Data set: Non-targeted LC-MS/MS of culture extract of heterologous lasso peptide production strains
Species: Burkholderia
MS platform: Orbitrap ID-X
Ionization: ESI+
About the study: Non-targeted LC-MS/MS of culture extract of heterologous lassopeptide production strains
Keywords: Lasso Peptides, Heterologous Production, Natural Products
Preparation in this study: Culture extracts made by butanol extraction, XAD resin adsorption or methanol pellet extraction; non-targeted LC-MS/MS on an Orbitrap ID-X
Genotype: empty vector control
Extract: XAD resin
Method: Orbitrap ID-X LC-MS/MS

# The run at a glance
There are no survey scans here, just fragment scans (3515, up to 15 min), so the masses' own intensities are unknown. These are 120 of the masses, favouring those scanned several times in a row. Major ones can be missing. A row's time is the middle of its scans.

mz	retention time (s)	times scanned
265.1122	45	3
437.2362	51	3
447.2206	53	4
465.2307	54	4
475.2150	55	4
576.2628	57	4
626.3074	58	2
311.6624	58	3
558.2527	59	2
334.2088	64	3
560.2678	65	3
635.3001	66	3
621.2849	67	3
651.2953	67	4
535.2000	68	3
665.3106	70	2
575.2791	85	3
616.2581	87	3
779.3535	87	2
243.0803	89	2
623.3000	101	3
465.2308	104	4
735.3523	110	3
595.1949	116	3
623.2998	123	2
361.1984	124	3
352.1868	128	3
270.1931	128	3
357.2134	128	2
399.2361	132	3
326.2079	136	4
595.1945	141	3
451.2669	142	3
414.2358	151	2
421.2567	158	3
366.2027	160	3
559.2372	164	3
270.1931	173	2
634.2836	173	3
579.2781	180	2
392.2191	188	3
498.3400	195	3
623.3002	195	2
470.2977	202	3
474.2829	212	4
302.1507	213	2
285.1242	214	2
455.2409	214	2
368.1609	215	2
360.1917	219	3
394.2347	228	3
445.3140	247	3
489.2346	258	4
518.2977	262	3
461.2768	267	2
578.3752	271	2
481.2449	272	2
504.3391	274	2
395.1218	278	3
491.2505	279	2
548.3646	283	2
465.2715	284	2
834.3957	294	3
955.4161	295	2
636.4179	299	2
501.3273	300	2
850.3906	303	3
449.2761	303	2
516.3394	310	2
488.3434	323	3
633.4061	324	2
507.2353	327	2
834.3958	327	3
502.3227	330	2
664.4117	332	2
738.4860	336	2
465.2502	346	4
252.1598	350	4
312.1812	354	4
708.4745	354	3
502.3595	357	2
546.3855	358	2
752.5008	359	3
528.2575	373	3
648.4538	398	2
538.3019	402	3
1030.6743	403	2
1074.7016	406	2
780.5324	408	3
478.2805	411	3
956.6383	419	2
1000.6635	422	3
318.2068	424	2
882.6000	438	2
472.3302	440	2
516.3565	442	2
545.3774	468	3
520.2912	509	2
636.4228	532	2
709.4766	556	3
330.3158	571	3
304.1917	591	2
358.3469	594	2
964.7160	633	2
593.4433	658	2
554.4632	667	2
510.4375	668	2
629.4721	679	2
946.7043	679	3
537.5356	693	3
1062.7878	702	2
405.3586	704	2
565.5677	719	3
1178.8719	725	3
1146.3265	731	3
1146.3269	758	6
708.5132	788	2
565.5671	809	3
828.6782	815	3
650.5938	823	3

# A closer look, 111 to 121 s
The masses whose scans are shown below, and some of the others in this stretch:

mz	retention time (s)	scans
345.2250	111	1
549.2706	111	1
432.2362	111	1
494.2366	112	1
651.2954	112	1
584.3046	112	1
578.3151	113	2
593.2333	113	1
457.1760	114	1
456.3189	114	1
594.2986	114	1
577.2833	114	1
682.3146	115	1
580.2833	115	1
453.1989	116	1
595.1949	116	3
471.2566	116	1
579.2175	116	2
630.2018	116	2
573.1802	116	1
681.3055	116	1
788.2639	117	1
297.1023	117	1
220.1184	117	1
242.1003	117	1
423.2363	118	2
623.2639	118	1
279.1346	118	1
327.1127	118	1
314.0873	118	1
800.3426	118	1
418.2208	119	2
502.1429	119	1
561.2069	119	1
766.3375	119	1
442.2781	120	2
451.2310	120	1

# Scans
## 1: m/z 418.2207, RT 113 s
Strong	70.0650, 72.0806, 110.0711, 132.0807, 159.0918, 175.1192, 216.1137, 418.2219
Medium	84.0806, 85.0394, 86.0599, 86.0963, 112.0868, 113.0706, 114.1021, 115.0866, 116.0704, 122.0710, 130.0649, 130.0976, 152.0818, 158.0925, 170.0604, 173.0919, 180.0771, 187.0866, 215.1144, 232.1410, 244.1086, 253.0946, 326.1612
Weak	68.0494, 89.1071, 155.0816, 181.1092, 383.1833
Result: Tentative composition C19H28N7O4+.
Ranked candidates for C19H27N7O4 [M+H]+:
- NCC(=O)NC(Cc1c[nH]c2ccccc12)C(=O)NC(CCCN=C(N)N)C(=O)O, p=0.29
- NC(N)=NCCCC(NC(=O)CNC(=O)C(N)Cc1c[nH]c2ccccc12)C(=O)O, p=0.17
- not listed, p=0.54
Peak assignments:
- m/z 68.0494 C4H6N+
- m/z 70.0650 C4H8N+
- m/z 72.0806 C4H10N+
- m/z 84.0806 C5H10N+
- m/z 85.0394 C3H5N2O+
- m/z 86.0599 C4H8NO+
- m/z 86.0963 C5H12N+
- m/z 89.1071 C4H13N2+
- m/z 110.0711 C5H8N3+
- m/z 112.0868 C5H10N3+
- m/z 113.0706 C5H9N2O+
- m/z 114.1021 C5H12N3+
- m/z 115.0866 C5H11N2O+
- m/z 116.0704 C5H10NO2+
- m/z 122.0710 C6H8N3+
- m/z 130.0649 C9H8N+
- m/z 130.0976 C5H12N3O+
- m/z 132.0807 C9H10N+
- m/z 152.0818 C7H10N3O+
- m/z 155.0816 C7H11N2O2+
- m/z 158.0925 C6H12N3O2+
- m/z 159.0918 C10H11N2+
- m/z 170.0604 C11H8NO+
- m/z 173.0919 C7H13N2O3+
- m/z 175.1192 C6H15N4O2+
- m/z 180.0771 C8H10N3O2+
- m/z 181.1092 C8H13N4O+
- m/z 187.0866 C11H11N2O+
- m/z 215.1144 C8H15N4O3+
- m/z 216.1137 C12H14N3O+
- m/z 232.1410 C8H18N5O3+
- m/z 244.1086 C13H14N3O2+
- m/z 326.1612 C17H20N5O2+ loss of C2H8N2O2
- m/z 383.1833 C19H23N6O3+ loss of H2O + NH3
- m/z 418.2219 C19H28N7O4+ (precursor)

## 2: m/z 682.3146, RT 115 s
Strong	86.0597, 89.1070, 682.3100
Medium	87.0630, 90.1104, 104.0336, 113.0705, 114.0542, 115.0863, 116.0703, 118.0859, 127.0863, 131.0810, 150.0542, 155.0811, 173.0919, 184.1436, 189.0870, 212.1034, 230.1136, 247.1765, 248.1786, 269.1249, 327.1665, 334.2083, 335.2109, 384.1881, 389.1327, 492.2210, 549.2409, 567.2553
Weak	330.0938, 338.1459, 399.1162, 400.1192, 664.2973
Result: Small ions: 173.0919 C7H13N2O3+, 131.0810 C5H11N2O2+, 127.0863 C6H11N2O+, 118.0859 C5H12NO2+, 116.0703 C5H10NO2+, 115.0863 C5H11N2O+, 113.0705 C5H9N2O+, 89.1070 C4H13N2+, 86.0597 C4H8NO+.

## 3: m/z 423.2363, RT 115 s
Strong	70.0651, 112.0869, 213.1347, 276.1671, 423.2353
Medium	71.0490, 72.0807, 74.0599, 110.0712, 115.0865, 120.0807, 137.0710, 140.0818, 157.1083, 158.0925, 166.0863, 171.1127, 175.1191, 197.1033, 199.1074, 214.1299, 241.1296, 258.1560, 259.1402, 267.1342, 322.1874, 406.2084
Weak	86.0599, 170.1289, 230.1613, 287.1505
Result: [M+H]+ of C19H30N6O5; a weak lead is N-(N-Arginyl-allothreonyl)-phenylalanine, CC(O)C(NC(=O)C(N)CCCNC(=N)N)C(=O)NC(Cc1ccccc1)C(=O)O or something close to it.
Ranked candidates for C19H30N6O5 [M+H]+:
- N-(N-Arginyl-allothreonyl)-phenylalanine, CC(O)C(NC(=O)C(N)CCCNC(=N)N)C(=O)NC(Cc1ccccc1)C(=O)O, p=0.26
- not listed, p=0.74
Peak assignments:
- m/z 70.0651 C4H8N+
- m/z 71.0490 C4H7O+
- m/z 72.0807 C4H10N+
- m/z 74.0599 C3H8NO+
- m/z 86.0599 C4H8NO+
- m/z 110.0712 C5H8N3+
- m/z 112.0869 C5H10N3+
- m/z 115.0865 C5H11N2O+
- m/z 120.0807 C8H10N+
- m/z 137.0710 C7H9N2O+
- m/z 140.0818 C6H10N3O+
- m/z 157.1083 C6H13N4O+
- m/z 158.0925 C6H12N3O2+
- m/z 166.0863 C9H12NO2+
- m/z 170.1289 C8H16N3O+
- m/z 171.1127 C8H15N2O2+
- m/z 175.1191 C6H15N4O2+
- m/z 197.1033 C8H13N4O2+
- m/z 199.1074 C9H15N2O3+
- m/z 213.1347 C9H17N4O2+
- m/z 214.1299 C8H16N5O2+
- m/z 230.1613 C9H20N5O2+
- m/z 241.1296 C10H17N4O3+
- m/z 258.1560 C10H20N5O3+
- m/z 259.1402 C10H19N4O4+
- m/z 267.1342 C13H19N2O4+
- m/z 276.1671 C10H22N5O4+
- m/z 287.1505 C15H19N4O2+
- m/z 322.1874 C15H24N5O3+
- m/z 406.2084 C19H28N5O5+ loss of NH3
- m/z 423.2353 C19H31N6O5+ (precursor)

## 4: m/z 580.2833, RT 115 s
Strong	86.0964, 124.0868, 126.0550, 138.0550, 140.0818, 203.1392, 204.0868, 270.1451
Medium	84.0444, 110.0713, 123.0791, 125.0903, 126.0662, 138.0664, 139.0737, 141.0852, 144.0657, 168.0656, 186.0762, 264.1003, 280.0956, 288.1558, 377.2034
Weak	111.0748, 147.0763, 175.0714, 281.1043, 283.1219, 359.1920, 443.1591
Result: Likely formula C23H41N5O12 ([M+H]+, ion C23H42N5O12+). Class: Polypeptides.
Peak assignments:
- m/z 84.0444 C4H6NO+
- m/z 86.0964 C5H12N+
- m/z 110.0713 C5H8N3+
- m/z 123.0791 C6H9N3+•
- m/z 124.0868 C6H10N3+
- m/z 126.0550 C6H8NO2+
- m/z 126.0662 C5H8N3O+
- m/z 138.0550 C7H8NO2+
- m/z 138.0664 C6H8N3O+
- m/z 140.0818 C6H10N3O+
- m/z 144.0657 C6H10NO3+
- m/z 147.0763 C5H11N2O3+
- m/z 168.0656 C8H10NO3+
- m/z 175.0714 C6H11N2O4+
- m/z 186.0762 C8H12NO4+
- m/z 203.1392 C9H19N2O3+
- m/z 204.0868 C8H14NO5+
- m/z 270.1451 C12H20N3O4+
- m/z 281.1043 C15H13N4O2+
- m/z 288.1558 C12H22N3O5+
- m/z 377.2034 C15H29N4O7+

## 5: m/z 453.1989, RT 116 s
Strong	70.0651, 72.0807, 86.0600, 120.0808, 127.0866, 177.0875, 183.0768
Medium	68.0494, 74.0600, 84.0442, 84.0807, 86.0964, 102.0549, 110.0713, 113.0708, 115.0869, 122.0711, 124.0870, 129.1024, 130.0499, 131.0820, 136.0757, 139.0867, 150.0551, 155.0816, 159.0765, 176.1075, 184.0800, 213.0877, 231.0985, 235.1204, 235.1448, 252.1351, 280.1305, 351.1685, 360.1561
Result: Tentative composition C20H29N4O8+.
Peak assignments:
- m/z 68.0494 C4H6N+
- m/z 70.0651 C4H8N+
- m/z 72.0807 C4H10N+
- m/z 74.0600 C3H8NO+
- m/z 84.0442 C4H6NO+
- m/z 84.0807 C5H10N+
- m/z 86.0600 C4H8NO+
- m/z 86.0964 C5H12N+
- m/z 102.0549 C4H8NO2+
- m/z 110.0713 C5H8N3+
- m/z 113.0708 C5H9N2O+
- m/z 115.0869 C5H11N2O+
- m/z 120.0808 C8H10N+
- m/z 122.0711 C6H8N3+
- m/z 124.0870 C6H10N3+
- m/z 127.0866 C6H11N2O+
- m/z 129.1024 C6H13N2O+
- m/z 130.0499 C5H8NO3+
- m/z 131.0820 C5H11N2O2+
- m/z 136.0757 C8H10NO+
- m/z 139.0867 C7H11N2O+
- m/z 150.0551 C8H8NO2+
- m/z 155.0816 C7H11N2O2+
- m/z 159.0765 C6H11N2O3+
- m/z 176.1075 C11H14NO+
- m/z 177.0875 C6H13N2O4+
- m/z 183.0768 C8H11N2O3+
- m/z 213.0877 C9H13N2O4+
- m/z 231.0985 C9H15N2O5+
- m/z 235.1448 C13H19N2O2+
- m/z 252.1351 C12H18N3O3+
- m/z 280.1305 C15H20O5+•
- m/z 360.1561 C18H22N3O5+ loss of C2H7NO3

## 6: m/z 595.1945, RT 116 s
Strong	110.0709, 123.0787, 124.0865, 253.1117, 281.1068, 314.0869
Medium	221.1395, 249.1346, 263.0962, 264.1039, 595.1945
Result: Small ions: 124.0865 C6H10N3+, 110.0709 C5H8N3+.

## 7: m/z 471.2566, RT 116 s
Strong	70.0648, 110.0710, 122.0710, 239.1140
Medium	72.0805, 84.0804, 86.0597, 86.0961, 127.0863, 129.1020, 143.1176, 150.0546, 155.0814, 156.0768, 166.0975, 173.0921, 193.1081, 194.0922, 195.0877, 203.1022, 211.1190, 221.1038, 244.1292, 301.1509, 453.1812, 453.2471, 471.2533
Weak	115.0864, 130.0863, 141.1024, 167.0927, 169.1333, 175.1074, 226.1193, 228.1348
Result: Likely formula C20H34N6O7 ([M+H]+, ion C20H35N6O7+).
Peak assignments:
- m/z 70.0648 C4H8N+
- m/z 72.0805 C4H10N+
- m/z 84.0804 C5H10N+
- m/z 86.0597 C4H8NO+
- m/z 86.0961 C5H12N+
- m/z 110.0710 C5H8N3+
- m/z 115.0864 C5H11N2O+
- m/z 122.0710 C6H8N3+
- m/z 127.0863 C6H11N2O+
- m/z 129.1020 C6H13N2O+
- m/z 130.0863 C6H12NO2+
- m/z 141.1024 C7H13N2O+
- m/z 143.1176 C7H15N2O+
- m/z 150.0546 C8H8NO2+
- m/z 155.0814 C7H11N2O2+
- m/z 156.0768 C6H10N3O2+
- m/z 166.0975 C8H12N3O+
- m/z 167.0927 C7H11N4O+
- m/z 169.1333 C9H17N2O+
- m/z 173.0921 C7H13N2O3+
- m/z 175.1074 C7H15N2O3+
- m/z 194.0922 C9H12N3O2+
- m/z 195.0877 C8H11N4O2+
- m/z 203.1022 C8H15N2O4+
- m/z 211.1190 C9H15N4O2+
- m/z 221.1038 C10H13N4O2+
- m/z 226.1193 C10H16N3O3+
- m/z 228.1348 C10H18N3O3+
- m/z 239.1140 C10H15N4O3+
- m/z 244.1292 C10H18N3O4+
- m/z 301.1509 C12H21N4O5+
- m/z 453.2471 C20H33N6O6+ loss of H2O
- m/z 471.2533 C20H35N6O7+ (precursor)

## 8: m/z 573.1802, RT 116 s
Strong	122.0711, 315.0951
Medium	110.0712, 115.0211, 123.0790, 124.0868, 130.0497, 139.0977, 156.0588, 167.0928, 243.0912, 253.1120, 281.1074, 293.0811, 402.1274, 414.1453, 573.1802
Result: Small ions: 167.0928 C7H11N4O+, 139.0977 C6H11N4+, 130.0497 C5H8NO3+, 124.0868 C6H10N3+, 122.0711 C6H8N3+, 110.0712 C5H8N3+.

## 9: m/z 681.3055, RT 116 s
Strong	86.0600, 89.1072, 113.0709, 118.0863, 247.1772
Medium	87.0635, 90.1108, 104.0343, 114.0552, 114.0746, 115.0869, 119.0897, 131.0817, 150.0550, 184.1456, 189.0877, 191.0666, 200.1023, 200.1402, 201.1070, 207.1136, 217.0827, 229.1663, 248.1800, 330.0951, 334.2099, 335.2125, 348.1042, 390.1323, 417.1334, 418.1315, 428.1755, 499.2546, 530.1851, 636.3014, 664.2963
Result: Small ions: 131.0817 C5H11N2O2+, 118.0863 C5H12NO2+, 115.0869 C5H11N2O+, 114.0552 C5H8NO2+, 113.0709 C5H9N2O+, 104.0343 C3H6NO3+, 89.1072 C4H13N2+, 86.0600 C4H8NO+.

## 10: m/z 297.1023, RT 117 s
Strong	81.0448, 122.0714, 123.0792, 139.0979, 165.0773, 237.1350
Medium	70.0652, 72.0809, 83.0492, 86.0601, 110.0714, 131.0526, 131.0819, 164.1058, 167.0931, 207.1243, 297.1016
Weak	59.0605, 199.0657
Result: Candidate ion formulas, none certain: C12H17N4O3S+ 0.83. If right, neutral C12H16N4O3S, [M+H]+. Under C12H17N4O3S+: assigned ions: 237.1350 C11H17N4O2+, 207.1243 C10H15N4O+, 199.0657 C7H11N4OS+, 167.0931 C7H11N4O+, 165.0773 C7H9N4O+, 139.0979 C6H11N4+, 131.0819 C5H11N2O2+, 131.0526 C6H11OS+, 122.0714 C6H8N3+, 110.0714 C5H8N3+, 86.0601 C4H8NO+, 81.0448 C4H5N2+, 72.0809 C4H10N+, 70.0652 C4H8N+, 59.0605 C2H7N2+.

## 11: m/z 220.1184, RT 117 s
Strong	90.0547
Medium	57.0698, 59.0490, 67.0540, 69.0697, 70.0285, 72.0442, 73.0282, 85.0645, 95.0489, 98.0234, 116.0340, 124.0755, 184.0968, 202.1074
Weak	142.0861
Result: [M+H]+, C9H17NO5, CC(C)(CO)C(O)C(=O)NCCC(=O)O, pantothenic acid [level 2].
Peak assignments:
- m/z 57.0698 C4H9+
- m/z 59.0490 C3H7O+
- m/z 67.0540 C5H7+
- m/z 69.0697 C5H9+
- m/z 70.0285 C3H4NO+
- m/z 72.0442 C3H6NO+
- m/z 73.0282 C3H5O2+
- m/z 85.0645 C5H9O+
- m/z 90.0547 C3H8NO2+
- m/z 95.0489 C6H7O+
- m/z 98.0234 C4H4NO2+
- m/z 116.0340 C4H6NO3+
- m/z 124.0755 C7H10NO+
- m/z 142.0861 C7H12NO2+ loss of C2H6O3
- m/z 184.0968 C9H14NO3+ loss of 2 H2O
- m/z 202.1074 C9H16NO4+ loss of H2O

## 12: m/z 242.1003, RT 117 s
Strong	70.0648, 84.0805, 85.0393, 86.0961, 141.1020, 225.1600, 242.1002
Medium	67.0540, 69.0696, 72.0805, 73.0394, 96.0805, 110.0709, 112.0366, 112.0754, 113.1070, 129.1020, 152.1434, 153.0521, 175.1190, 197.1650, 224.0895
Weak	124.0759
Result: Comes out with scan 11, and together they fit one molecule, C9H17NO5, as [M+H]+ there and [M+Na]+ here. The ion is then C9H17NNaO5+.
Peak assignments:
- m/z 67.0540 C5H7+
- m/z 69.0696 C5H9+
- m/z 70.0648 C4H8N+
- m/z 72.0805 C4H10N+
- m/z 84.0805 C5H10N+
- m/z 86.0961 C5H12N+
- m/z 96.0805 C6H10N+
- m/z 112.0366 C3H7NNaO2+
- m/z 112.0754 C6H10NO+
- m/z 124.0759 C7H10NO+
- m/z 153.0521 C6H10NaO3+ loss of C3H7NO2
- m/z 224.0895 C9H15NNaO4+ loss of H2O
- m/z 242.1002 C9H17NNaO5+ (precursor)

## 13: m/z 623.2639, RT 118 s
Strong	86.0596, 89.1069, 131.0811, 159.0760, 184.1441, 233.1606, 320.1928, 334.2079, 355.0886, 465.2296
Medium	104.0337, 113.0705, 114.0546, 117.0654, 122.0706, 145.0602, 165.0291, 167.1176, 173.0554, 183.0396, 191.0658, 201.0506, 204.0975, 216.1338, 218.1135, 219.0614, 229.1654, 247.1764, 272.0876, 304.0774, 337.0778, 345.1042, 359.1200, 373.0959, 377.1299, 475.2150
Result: Small ions: 173.0554 C6H9N2O4+, 165.0291 C7H5N2O3+, 159.0760 C6H11N2O3+, 131.0811 C5H11N2O2+, 117.0654 C4H9N2O2+, 114.0546 C5H8NO2+, 113.0705 C5H9N2O+, 104.0337 C3H6NO3+, 89.1069 C4H13N2+, 86.0596 C4H8NO+. Candidate ion formulas, none certain: C22H39N8O13+ 0.17.

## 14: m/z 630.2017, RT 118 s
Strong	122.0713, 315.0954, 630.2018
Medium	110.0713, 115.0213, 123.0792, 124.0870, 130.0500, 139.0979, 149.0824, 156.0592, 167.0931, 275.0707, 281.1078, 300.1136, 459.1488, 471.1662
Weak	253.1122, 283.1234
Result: Small ions: 167.0931 C7H11N4O+, 149.0824 C7H9N4+, 139.0979 C6H11N4+, 130.0500 C5H8NO3+, 124.0870 C6H10N3+, 122.0713 C6H8N3+, 110.0713 C5H8N3+.

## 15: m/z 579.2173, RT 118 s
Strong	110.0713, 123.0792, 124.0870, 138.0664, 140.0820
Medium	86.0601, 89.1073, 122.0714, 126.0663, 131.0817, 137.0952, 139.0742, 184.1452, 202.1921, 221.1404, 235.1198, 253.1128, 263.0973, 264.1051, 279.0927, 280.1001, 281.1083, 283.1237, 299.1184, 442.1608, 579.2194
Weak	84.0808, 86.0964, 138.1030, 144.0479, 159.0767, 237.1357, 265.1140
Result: Small ions: 140.0820 C6H10N3O+, 138.0664 C6H8N3O+, 131.0817 C5H11N2O2+, 126.0663 C5H8N3O+, 124.0870 C6H10N3+, 122.0714 C6H8N3+, 110.0713 C5H8N3+, 89.1073 C4H13N2+, 86.0601 C4H8NO+.

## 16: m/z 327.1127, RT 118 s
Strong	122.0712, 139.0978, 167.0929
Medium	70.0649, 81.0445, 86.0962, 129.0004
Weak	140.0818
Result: Small ions: 167.0929 C7H11N4O+, 139.0978 C6H11N4+, 122.0712 C6H8N3+, 86.0962 C5H12N+, 81.0445 C4H5N2+, 70.0649 C4H8N+. Candidate ion formulas, none certain: C13H19N4O4S+ 0.37.

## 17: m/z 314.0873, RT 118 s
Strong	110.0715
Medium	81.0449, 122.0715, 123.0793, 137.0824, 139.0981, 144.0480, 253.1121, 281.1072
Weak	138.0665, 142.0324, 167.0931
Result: Small ions: 139.0981 C6H11N4+, 137.0824 C6H9N4+, 122.0715 C6H8N3+, 110.0715 C5H8N3+, 81.0449 C4H5N2+. Candidate ion formulas, none certain: C15H13FN5S+ 0.17.

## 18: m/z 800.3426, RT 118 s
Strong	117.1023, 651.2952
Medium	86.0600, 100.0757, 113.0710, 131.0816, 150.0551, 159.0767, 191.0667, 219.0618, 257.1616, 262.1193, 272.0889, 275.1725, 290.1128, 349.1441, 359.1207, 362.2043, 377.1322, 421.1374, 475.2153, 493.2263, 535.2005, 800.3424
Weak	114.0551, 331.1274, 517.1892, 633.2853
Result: Small ions: 159.0767 C6H11N2O3+, 131.0816 C5H11N2O2+, 117.1023 C5H13N2O+, 113.0710 C5H9N2O+, 100.0757 C5H10NO+, 86.0600 C4H8NO+.

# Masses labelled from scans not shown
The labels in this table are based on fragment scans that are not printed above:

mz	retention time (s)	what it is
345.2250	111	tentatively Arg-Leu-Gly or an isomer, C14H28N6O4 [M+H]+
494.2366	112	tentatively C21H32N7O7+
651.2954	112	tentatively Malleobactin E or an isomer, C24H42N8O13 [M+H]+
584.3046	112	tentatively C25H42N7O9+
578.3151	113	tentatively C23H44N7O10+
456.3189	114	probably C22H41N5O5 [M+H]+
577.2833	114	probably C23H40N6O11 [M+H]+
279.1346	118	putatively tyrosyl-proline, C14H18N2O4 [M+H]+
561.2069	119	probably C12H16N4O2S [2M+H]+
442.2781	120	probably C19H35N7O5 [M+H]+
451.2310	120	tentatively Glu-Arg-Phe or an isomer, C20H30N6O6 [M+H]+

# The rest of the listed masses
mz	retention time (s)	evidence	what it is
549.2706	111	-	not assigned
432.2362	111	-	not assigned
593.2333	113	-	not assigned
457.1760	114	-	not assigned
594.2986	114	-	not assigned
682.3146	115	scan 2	not assigned
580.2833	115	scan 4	probably C23H41N5O12 [M+H]+
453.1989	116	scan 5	tentatively C20H29N4O8+
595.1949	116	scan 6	not assigned
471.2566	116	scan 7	probably C20H34N6O7 [M+H]+
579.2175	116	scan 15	not assigned
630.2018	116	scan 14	not assigned
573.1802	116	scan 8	not assigned
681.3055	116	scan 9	not assigned
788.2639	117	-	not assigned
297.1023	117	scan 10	not assigned
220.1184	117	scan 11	putatively pantothenic acid, C9H17NO5 [M+H]+
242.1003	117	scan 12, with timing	probably [M+Na]+ of the molecule that gives 220.1184 (putatively pantothenic acid)
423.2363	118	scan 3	tentatively N-(N-Arginyl-allothreonyl)-phenylalanine or an isomer, C19H30N6O5 [M+H]+
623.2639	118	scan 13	not assigned
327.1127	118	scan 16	not assigned
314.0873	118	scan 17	not assigned
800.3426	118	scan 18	not assigned
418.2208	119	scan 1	tentatively C19H28N7O4+
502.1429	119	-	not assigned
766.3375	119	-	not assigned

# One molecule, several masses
- At 117 s, 2 masses probably come from one molecule, putatively pantothenic acid (C9H17NO5): 220.1184 [M+H]+ and 242.1003 [M+Na]+.